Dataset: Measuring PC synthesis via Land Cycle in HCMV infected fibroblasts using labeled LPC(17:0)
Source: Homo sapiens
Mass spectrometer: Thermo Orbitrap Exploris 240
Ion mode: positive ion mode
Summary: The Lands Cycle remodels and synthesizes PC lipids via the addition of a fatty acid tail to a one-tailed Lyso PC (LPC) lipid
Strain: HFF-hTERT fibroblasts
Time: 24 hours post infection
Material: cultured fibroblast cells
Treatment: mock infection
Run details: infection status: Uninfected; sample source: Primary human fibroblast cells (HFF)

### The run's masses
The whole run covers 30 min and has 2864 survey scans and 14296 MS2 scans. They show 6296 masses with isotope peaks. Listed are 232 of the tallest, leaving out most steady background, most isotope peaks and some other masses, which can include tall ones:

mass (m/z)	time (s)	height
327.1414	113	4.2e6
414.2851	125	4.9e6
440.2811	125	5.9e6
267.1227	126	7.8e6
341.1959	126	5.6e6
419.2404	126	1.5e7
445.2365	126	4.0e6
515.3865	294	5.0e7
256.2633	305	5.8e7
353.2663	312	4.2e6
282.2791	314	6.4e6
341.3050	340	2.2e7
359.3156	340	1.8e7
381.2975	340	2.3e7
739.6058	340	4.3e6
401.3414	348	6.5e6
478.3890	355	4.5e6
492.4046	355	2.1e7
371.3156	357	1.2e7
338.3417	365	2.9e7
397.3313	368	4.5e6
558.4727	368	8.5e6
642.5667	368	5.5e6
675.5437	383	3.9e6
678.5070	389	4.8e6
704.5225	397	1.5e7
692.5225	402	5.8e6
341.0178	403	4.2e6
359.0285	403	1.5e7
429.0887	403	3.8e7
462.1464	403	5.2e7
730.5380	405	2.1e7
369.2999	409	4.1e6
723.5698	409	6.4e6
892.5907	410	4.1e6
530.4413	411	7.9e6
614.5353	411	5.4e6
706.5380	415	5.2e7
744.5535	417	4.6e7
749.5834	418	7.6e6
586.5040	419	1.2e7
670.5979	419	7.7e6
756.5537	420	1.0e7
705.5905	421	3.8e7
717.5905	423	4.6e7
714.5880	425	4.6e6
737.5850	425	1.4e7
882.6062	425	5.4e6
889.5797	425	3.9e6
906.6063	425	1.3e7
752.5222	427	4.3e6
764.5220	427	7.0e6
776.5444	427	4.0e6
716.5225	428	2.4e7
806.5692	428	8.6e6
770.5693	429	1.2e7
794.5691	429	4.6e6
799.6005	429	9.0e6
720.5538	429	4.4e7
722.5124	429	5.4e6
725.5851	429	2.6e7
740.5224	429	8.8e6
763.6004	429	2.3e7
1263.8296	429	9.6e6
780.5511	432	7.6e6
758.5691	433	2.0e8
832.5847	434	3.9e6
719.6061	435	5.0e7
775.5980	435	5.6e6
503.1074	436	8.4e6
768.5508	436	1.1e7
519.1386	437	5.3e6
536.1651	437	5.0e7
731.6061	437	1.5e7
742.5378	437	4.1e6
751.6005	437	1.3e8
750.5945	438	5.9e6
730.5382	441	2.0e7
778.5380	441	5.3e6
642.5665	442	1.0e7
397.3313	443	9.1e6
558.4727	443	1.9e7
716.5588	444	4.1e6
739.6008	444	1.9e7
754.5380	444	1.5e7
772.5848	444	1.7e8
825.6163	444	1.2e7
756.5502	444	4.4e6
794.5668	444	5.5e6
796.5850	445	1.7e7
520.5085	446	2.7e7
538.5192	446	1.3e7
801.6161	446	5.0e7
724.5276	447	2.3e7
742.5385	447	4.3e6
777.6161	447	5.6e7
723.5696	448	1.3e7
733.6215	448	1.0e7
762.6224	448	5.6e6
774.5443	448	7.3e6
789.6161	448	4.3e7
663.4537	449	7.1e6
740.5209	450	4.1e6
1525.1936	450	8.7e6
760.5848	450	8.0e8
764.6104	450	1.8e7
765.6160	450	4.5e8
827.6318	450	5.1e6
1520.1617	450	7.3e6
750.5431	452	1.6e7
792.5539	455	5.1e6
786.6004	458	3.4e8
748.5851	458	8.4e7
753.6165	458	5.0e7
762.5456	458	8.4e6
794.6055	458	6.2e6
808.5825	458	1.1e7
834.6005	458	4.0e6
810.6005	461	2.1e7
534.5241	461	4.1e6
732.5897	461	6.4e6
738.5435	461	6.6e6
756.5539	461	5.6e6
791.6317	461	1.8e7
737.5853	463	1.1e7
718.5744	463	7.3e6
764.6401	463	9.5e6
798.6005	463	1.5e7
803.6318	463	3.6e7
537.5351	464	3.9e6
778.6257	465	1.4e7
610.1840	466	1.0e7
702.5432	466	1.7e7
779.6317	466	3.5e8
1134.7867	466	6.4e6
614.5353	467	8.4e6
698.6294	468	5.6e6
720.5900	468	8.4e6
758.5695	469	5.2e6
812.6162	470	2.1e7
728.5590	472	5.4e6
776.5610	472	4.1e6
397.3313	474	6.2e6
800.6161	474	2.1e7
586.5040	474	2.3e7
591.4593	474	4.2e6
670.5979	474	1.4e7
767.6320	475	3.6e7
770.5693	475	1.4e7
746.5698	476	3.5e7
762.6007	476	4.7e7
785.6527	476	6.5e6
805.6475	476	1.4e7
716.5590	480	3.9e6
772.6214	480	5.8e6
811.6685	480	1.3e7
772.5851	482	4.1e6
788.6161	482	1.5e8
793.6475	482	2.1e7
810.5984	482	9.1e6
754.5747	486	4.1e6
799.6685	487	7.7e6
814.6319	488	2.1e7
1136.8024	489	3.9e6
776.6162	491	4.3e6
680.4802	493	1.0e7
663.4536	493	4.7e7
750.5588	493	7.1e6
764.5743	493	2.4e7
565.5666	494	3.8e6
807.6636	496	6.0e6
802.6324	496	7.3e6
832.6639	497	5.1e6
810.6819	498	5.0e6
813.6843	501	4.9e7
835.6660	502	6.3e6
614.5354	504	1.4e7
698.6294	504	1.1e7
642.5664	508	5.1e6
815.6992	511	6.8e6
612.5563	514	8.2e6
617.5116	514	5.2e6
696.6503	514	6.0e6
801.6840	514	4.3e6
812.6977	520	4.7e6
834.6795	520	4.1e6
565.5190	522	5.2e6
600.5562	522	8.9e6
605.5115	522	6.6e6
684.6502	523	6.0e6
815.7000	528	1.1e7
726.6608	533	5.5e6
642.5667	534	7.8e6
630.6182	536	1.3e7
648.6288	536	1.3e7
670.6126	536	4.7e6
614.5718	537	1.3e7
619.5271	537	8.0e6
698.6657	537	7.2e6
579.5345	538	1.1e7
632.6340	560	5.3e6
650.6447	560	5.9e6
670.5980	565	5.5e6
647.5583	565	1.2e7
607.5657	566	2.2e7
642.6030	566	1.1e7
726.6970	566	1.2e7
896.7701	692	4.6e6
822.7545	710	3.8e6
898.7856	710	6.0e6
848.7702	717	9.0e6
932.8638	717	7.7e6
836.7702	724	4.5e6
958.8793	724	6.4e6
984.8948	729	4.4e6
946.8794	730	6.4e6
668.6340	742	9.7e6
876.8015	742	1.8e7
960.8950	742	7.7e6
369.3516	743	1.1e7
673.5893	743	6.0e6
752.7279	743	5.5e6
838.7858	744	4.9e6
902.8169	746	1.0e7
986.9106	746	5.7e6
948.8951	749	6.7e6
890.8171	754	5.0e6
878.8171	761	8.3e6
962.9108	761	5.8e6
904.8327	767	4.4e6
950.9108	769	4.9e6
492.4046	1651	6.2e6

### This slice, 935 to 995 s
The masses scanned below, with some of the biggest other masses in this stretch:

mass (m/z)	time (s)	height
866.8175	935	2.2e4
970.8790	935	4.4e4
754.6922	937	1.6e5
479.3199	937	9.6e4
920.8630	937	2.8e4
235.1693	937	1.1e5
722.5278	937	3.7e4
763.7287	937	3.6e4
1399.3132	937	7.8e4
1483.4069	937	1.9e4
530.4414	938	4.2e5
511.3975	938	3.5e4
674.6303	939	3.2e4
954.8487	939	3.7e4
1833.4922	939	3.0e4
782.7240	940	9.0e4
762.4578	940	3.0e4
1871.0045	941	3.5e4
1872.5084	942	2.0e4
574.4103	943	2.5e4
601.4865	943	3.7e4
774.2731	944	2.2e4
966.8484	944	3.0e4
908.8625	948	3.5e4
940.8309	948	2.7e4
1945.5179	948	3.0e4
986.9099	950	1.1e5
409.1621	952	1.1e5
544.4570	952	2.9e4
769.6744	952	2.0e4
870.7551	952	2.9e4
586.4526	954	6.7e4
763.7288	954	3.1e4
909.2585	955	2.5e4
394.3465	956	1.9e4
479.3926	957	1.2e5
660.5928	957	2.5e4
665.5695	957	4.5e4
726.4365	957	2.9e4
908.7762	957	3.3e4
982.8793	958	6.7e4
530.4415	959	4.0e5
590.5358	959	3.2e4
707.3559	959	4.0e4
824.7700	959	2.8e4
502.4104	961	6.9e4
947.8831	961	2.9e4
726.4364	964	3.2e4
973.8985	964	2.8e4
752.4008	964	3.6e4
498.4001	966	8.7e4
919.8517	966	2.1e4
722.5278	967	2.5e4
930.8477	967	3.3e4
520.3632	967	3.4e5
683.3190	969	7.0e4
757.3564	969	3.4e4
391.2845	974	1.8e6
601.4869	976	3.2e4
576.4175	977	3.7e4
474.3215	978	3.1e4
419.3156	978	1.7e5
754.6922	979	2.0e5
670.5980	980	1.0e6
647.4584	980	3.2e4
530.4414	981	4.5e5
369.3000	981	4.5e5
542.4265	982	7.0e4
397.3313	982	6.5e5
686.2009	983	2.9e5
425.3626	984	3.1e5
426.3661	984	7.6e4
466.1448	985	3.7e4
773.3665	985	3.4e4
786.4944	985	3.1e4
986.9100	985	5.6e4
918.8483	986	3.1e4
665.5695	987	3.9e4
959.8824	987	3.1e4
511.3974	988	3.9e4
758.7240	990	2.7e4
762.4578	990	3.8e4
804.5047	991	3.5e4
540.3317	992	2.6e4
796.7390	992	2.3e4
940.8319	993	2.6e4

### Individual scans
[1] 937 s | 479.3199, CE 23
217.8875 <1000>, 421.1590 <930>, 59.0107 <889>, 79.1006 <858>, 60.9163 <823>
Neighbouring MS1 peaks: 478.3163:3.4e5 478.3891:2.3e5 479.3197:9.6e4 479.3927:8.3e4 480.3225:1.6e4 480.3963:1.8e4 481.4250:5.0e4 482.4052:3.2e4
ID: Ion formula probably C27H44NO6+. The selected precursor is its M+1 isotope peak.

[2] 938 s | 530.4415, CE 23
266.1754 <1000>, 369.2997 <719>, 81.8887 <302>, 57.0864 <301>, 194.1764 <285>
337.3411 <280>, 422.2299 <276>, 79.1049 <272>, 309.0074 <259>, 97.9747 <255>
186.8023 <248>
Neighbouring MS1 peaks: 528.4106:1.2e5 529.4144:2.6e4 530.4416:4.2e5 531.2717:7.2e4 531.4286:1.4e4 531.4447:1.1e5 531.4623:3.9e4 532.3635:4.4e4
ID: Ion formula probably C30H60NO6+. Much of the strong signal is not assigned to this ion.

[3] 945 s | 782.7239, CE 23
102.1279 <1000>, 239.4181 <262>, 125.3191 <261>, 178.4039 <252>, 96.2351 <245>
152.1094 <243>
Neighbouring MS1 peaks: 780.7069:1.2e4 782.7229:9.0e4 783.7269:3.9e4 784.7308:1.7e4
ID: Composition C48H96NO6+; not identified further. A better scan would help confirm this. Much of the strong signal is not assigned to this ion.

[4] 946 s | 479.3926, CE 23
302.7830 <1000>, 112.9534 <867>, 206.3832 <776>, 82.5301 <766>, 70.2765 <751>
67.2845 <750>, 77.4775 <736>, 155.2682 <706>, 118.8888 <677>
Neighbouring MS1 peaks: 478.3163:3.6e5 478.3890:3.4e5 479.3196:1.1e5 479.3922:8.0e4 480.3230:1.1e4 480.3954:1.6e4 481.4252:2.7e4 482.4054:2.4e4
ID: Ion formula probably C29H52NO4+. The selected precursor is its M+1 isotope peak. The spectrum may be mixed.

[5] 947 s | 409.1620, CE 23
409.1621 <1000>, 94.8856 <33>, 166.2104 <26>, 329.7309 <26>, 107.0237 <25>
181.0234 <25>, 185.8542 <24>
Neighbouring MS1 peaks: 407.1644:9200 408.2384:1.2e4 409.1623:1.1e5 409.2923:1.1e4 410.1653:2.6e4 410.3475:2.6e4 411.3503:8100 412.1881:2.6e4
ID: Ion formula probably C22H26NaO6+. This ion alone may not settle the call.

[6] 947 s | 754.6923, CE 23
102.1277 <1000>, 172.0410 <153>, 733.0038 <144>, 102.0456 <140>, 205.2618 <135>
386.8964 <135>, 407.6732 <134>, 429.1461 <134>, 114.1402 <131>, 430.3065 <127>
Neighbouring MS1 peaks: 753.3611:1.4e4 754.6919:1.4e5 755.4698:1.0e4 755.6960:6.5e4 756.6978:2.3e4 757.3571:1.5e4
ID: Ion formula probably C46H92NO6+. (p = 0.63).
Annotated peaks:
- 102.0456 C8H6+•

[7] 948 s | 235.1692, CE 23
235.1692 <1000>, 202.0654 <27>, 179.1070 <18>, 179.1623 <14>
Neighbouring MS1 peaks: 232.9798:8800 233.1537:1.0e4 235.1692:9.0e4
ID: Composition C15H23O2+; not identified further. A better scan would help confirm this.

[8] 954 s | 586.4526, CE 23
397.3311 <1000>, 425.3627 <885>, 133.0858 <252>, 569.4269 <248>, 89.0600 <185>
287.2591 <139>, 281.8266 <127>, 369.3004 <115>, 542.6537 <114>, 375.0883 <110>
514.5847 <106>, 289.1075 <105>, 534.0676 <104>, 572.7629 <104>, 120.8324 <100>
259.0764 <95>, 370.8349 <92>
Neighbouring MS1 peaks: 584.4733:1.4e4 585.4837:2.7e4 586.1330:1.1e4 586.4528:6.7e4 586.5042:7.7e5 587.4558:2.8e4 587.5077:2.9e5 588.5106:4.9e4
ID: Ion formula probably C29H64NO10+. Much of the strong signal is not assigned to this ion. The spectrum may be mixed.

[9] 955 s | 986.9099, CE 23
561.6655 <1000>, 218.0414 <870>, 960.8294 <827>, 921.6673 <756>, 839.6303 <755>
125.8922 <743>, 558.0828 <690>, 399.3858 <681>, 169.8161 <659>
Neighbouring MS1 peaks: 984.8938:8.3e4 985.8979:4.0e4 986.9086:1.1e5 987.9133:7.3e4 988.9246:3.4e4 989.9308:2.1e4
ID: Ion formula probably C63H120NO6+. A better scan would help confirm this. Much of the strong signal is not assigned to this ion.

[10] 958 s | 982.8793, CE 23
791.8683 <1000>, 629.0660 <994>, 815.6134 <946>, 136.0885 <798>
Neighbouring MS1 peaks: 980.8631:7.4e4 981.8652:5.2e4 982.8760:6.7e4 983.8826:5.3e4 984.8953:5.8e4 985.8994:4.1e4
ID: Ion formula probably C63H116NO6+. A better scan would help confirm this. Much of the strong signal is not assigned to this ion.

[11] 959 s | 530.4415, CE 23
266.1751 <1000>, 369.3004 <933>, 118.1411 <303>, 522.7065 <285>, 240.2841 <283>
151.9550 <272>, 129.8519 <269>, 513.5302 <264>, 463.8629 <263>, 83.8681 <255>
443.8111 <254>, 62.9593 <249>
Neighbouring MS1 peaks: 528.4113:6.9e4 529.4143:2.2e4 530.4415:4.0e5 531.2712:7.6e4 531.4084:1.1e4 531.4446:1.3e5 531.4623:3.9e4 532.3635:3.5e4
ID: Ion formula probably C30H60NO6+. Much of the strong signal is not assigned to this ion.

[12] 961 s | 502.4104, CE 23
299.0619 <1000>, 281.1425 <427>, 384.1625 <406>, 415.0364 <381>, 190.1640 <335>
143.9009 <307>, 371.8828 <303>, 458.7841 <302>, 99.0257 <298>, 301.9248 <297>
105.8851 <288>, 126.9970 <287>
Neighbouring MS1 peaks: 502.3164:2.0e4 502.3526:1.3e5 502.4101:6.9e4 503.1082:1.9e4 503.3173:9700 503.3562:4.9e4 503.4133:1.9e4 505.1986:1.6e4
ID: Reads as siloxane background ion. A better scan would help confirm this. (p = 0.93) The spectrum may be mixed.

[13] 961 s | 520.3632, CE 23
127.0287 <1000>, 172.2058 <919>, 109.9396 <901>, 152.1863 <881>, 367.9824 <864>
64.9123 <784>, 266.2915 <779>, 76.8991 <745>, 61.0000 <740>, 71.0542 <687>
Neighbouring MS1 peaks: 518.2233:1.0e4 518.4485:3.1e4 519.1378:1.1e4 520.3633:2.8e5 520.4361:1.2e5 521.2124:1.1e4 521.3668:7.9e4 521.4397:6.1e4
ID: Ion formula probably C30H50NO6+. This ion alone may not settle the call. Much of the strong signal is not assigned to this ion.

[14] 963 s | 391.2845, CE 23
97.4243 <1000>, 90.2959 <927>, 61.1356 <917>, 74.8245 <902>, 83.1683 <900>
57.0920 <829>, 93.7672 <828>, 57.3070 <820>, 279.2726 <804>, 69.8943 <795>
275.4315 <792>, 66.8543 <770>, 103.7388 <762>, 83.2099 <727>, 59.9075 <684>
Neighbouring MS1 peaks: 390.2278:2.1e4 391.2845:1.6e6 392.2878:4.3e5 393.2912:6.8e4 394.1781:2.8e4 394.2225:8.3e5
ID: Ion formula probably C24H39O4+. Much of the strong signal is not assigned to this ion.

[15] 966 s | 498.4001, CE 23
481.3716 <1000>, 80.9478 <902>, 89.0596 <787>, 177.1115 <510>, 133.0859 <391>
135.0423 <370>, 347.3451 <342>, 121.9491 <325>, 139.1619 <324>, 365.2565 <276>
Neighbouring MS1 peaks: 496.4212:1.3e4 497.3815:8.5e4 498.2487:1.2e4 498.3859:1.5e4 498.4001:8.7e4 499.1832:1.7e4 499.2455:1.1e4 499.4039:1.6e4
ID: Ion formula probably C25H56NO8+. This spectrum alone may not be enough to confirm it.

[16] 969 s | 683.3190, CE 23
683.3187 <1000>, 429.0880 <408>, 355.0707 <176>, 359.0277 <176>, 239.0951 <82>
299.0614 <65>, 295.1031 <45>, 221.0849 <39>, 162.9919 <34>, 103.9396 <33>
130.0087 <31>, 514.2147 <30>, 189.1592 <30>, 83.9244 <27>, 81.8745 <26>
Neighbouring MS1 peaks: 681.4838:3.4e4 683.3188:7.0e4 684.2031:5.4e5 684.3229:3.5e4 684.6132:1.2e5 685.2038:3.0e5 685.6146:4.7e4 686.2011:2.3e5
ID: Reads as siloxane background ion. (p = 0.95)

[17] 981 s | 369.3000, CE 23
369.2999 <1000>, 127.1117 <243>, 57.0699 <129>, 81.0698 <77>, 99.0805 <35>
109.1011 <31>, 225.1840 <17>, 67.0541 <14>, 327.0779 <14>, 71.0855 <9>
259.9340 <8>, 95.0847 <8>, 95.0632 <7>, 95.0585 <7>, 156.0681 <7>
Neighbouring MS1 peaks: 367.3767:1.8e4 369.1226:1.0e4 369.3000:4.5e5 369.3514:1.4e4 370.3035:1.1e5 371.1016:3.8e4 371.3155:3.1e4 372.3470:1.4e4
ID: Composition C22H41O4+; not identified further. (p = 1.00). Likely class: Fatty Acyls.
Annotated peaks:
- 369.2999 C22H41O4+ precursor
- 225.1840 C14H25O2+ loss of C8H16O2
- 127.1117 C8H15O+
- 109.1011 C8H13+
- 99.0805 C6H11O+
- 81.0698 C6H9+
- 67.0541 C5H7+
- 57.0699 C4H9+

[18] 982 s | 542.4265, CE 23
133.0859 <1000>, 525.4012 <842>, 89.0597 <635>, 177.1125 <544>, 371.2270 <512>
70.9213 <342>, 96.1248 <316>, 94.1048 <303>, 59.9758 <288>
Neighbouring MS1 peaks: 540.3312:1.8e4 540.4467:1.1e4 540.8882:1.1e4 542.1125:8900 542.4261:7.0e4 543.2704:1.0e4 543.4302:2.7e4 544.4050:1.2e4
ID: [M+NH4]+ of C27H56O9; a weak lead is CCCCCCCCCCCOCCOCCOCCOCCOCCOCCOCCOCCO or something close to it. (p = 0.50). Likely class: Organooxygen compounds.
Annotated peaks:
- 371.2270 C16H35O9+ loss of C11H25N
- 177.1125 C8H17O4+
- 133.0859 C6H13O3+
- 89.0597 C4H9O2+
Candidates for C27H56O9 [M+NH4]+, with the chance of each:
- CCCCCCCCCCCOCCOCCOCCOCCOCCOCCOCCOCCO 48%
- none of these 52%

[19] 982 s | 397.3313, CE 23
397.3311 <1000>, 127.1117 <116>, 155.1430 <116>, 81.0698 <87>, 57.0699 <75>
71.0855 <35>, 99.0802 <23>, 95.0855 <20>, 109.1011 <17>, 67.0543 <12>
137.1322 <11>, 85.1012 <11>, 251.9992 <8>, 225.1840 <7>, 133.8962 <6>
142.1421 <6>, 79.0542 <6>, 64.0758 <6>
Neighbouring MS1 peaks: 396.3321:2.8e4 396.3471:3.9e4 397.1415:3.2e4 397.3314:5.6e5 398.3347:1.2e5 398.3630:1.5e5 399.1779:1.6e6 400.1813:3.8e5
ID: Composition C24H45O4+; not identified further. (p = 0.99). Likely class: Fatty Acyls.
Annotated peaks:
- 397.3311 C24H45O4+ precursor
- 225.1840 C14H25O2+ loss of C10H20O2
- 155.1430 C10H19O+
- 137.1322 C10H17+
- 127.1117 C8H15O+
- 109.1011 C8H13+
- 99.0802 C6H11O+
- 95.0855 C7H11+
- 85.1012 C6H13+
- 81.0698 C6H9+
- 79.0542 C6H7+
- 71.0855 C5H11+
- 67.0543 C5H7+
- 57.0699 C4H9+

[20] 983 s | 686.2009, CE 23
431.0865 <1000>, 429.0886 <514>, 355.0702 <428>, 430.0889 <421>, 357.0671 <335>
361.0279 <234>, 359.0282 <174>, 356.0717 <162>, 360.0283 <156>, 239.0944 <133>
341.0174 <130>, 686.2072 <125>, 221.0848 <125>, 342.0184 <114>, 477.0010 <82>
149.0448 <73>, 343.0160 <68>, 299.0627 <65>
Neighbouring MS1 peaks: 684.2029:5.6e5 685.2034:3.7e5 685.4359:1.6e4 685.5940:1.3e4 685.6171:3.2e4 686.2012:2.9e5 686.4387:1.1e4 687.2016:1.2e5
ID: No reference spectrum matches. No confident formula.

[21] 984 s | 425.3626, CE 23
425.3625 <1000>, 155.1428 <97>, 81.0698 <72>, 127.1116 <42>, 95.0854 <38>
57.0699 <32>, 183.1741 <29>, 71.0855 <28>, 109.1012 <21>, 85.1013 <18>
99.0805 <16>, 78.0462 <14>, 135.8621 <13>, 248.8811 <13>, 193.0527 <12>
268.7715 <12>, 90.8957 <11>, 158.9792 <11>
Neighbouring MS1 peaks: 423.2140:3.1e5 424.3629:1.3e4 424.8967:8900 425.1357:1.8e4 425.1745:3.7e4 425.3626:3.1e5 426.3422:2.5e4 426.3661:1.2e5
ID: Composition C26H49O4+; not identified further. May be an in-source fragment. (p = 1.00).
Annotated peaks:
- 425.3625 C26H49O4+ precursor
- 183.1741 C12H23O+
- 155.1428 C10H19O+
- 127.1116 C8H15O+
- 109.1012 C8H13+
- 99.0805 C6H11O+
- 95.0854 C7H11+
- 85.1013 C6H13+
- 81.0698 C6H9+
- 78.0462 C6H6+•
- 71.0855 C5H11+
- 57.0699 C4H9+

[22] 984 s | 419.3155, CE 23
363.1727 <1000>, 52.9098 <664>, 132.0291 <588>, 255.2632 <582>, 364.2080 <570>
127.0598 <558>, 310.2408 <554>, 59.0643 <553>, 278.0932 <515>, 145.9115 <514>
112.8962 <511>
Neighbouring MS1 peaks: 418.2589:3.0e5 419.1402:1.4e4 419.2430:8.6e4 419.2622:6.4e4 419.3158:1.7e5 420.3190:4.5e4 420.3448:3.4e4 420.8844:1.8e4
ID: Ion formula probably C26H43O4+. A better scan would help confirm this. Much of the strong signal is not assigned to this ion.

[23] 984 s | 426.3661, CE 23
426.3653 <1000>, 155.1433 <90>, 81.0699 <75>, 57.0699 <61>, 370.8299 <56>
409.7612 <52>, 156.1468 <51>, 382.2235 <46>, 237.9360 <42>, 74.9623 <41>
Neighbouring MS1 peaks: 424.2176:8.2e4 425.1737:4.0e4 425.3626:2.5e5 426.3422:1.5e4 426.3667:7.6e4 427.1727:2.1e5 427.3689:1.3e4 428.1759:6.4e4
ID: Composition C26H49O4+; not identified further. The selected precursor is its M+1 isotope peak.

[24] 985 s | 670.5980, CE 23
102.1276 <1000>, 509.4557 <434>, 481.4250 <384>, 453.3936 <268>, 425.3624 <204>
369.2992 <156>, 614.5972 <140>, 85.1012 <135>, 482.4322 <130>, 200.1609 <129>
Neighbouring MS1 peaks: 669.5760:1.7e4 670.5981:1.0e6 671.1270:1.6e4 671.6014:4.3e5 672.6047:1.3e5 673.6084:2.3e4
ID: Composition C40H80NO6+; not identified further. (p = 0.99). Likely class: Glycerolipids.
Annotated peaks:
- 509.4557 C32H61O4+ loss of C8H19NO2
- 481.4250 C30H57O4+ loss of C10H23NO2
- 453.3936 C28H53O4+
- 425.3624 C26H49O4+
- 369.2992 C22H41O4+
- 85.1012 C6H13+

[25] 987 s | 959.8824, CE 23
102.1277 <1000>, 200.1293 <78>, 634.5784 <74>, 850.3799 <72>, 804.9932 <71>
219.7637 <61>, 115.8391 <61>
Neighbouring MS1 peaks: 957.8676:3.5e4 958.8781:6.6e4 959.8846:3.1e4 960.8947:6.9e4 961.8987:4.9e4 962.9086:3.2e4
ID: Ion formula probably C61H116NO6+. The selected precursor is its M+1 isotope peak. (p = 0.77)

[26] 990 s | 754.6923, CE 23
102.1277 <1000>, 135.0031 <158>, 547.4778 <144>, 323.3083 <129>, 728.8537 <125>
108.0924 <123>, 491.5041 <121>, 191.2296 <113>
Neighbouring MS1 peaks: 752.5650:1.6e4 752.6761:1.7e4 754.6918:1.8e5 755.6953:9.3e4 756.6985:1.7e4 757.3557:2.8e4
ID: Ion formula probably C46H92NO6+. (p = 0.68)

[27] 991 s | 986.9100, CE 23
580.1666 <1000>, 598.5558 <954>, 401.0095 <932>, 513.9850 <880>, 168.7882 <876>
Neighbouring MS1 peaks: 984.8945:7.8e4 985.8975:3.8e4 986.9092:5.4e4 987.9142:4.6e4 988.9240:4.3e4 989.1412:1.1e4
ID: Ion formula probably C63H120NO6+. Much of the strong signal is not assigned to this ion.

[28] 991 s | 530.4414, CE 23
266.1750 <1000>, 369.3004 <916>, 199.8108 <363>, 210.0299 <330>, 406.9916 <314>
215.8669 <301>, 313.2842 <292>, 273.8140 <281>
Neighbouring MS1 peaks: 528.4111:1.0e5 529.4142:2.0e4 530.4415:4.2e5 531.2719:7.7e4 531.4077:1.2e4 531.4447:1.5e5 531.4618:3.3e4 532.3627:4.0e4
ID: Ion formula probably C30H60NO6+. (p = 0.51).
Annotated peaks:
- 369.3004 C22H41O4+ loss of C8H19NO2
- 266.1750 C15H24NO3+

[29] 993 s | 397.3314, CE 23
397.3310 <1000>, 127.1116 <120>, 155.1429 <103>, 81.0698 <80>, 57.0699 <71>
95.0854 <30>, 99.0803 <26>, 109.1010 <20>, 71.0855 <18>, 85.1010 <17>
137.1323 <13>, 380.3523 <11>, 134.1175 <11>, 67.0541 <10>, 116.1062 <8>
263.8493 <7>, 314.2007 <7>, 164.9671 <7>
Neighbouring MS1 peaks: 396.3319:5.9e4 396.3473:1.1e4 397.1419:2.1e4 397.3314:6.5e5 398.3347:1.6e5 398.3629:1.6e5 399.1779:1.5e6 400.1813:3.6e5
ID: Composition C24H45O4+; not identified further. (p = 0.99).
Annotated peaks:
- 397.3310 C24H45O4+ precursor
- 155.1429 C10H19O+
- 137.1323 C10H17+
- 127.1116 C8H15O+
- 109.1010 C8H13+
- 99.0803 C6H11O+
- 95.0854 C7H11+
- 85.1010 C6H13+
- 81.0698 C6H9+
- 71.0855 C5H11+
- 67.0541 C5H7+
- 57.0699 C4H9+
Candidates for C24H46O5 [M+H-H2O]+, with the chance of each:
- [2-(hydroxymethyl)-2-(octanoyloxymethyl)butyl] decanoate, CCCCCCCCCC(=O)OCC(CC)(CO)COC(=O)CCCCCCC 18%
- none of these 82%

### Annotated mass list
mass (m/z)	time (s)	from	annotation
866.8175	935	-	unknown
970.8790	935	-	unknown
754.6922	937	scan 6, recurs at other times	tentatively C46H92NO6+ (perhaps background, or a peak's tail)
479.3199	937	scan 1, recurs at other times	perhaps an isotope peak of C27H44NO6+ (perhaps background, or a peak's tail)
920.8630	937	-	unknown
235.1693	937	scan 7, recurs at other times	probably C15H23O2+ (perhaps background, or a peak's tail)
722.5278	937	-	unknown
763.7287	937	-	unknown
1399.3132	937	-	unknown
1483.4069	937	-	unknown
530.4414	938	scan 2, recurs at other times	tentatively C30H60NO6+ (the spectrum may be mixed) (perhaps background, or a peak's tail)
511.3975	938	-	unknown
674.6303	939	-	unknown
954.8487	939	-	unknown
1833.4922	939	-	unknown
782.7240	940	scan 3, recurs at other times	probably C48H96NO6+ (the spectrum may be mixed) (perhaps background, or a peak's tail)
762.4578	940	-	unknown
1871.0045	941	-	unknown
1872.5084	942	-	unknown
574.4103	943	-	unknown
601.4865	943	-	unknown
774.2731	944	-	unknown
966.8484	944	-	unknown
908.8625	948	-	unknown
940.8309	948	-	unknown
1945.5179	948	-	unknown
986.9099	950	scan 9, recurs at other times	tentatively C63H120NO6+ (the spectrum may be mixed) (perhaps background, or a peak's tail)
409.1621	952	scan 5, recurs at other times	tentatively C22H26NaO6+ (perhaps background, or a peak's tail)
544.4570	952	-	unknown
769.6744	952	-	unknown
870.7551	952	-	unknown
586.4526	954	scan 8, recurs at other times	tentatively C29H64NO10+ (the spectrum may be mixed) (perhaps background, or a peak's tail)
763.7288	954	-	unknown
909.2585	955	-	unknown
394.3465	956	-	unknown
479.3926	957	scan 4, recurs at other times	perhaps an isotope peak of C29H52NO4+ (perhaps background, or a peak's tail)
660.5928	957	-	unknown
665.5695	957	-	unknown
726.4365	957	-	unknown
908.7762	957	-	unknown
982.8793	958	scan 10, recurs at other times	tentatively C63H116NO6+ (the spectrum may be mixed) (perhaps background, or a peak's tail)
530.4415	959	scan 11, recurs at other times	tentatively C30H60NO6+ (the spectrum may be mixed) (perhaps background, or a peak's tail)
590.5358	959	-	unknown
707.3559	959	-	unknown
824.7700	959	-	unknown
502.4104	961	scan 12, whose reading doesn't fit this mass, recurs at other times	unknown (perhaps background, or a peak's tail)
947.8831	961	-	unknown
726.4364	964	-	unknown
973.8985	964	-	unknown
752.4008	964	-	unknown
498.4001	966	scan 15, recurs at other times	tentatively C25H56NO8+ (perhaps background, or a peak's tail)
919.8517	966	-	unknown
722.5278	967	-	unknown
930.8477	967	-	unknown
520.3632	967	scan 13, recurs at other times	tentatively C30H50NO6+ (the spectrum may be mixed) (perhaps background, or a peak's tail)
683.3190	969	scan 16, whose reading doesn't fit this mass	unknown
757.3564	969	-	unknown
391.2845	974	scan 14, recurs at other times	tentatively C24H39O4+ (the spectrum may be mixed) (perhaps background, or a peak's tail)
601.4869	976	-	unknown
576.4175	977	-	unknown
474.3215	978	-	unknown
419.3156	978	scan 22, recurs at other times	tentatively C26H43O4+ (the spectrum may be mixed) (perhaps background, or a peak's tail)
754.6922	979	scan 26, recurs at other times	tentatively C46H92NO6+ (perhaps background, or a peak's tail)
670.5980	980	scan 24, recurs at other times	C40H80NO6+ (perhaps background, or a peak's tail)
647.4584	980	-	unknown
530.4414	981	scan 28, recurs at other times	tentatively C30H60NO6+ (perhaps background, or a peak's tail)
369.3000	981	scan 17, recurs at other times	C22H41O4+ (perhaps background, or a peak's tail)
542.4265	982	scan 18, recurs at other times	tentatively CCCCCCCCCCCOCCOCCOCCOCCOCCOCCOCCOCCO or an isomer, C27H56O9 [M+NH4]+, usually a lab contaminant (perhaps background, or a peak's tail)
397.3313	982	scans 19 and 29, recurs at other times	C24H45O4+ (perhaps background, or a peak's tail)
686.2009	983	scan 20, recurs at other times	unknown (perhaps background, or a peak's tail)
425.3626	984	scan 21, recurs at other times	C26H49O4+ (perhaps background, or a peak's tail)
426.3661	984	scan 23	perhaps an isotope peak of C26H49O4+
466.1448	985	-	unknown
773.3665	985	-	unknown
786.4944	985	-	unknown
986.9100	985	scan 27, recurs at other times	tentatively C63H120NO6+ (the spectrum may be mixed) (perhaps background, or a peak's tail)
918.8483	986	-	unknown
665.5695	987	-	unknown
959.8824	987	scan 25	perhaps an isotope peak of C61H116NO6+
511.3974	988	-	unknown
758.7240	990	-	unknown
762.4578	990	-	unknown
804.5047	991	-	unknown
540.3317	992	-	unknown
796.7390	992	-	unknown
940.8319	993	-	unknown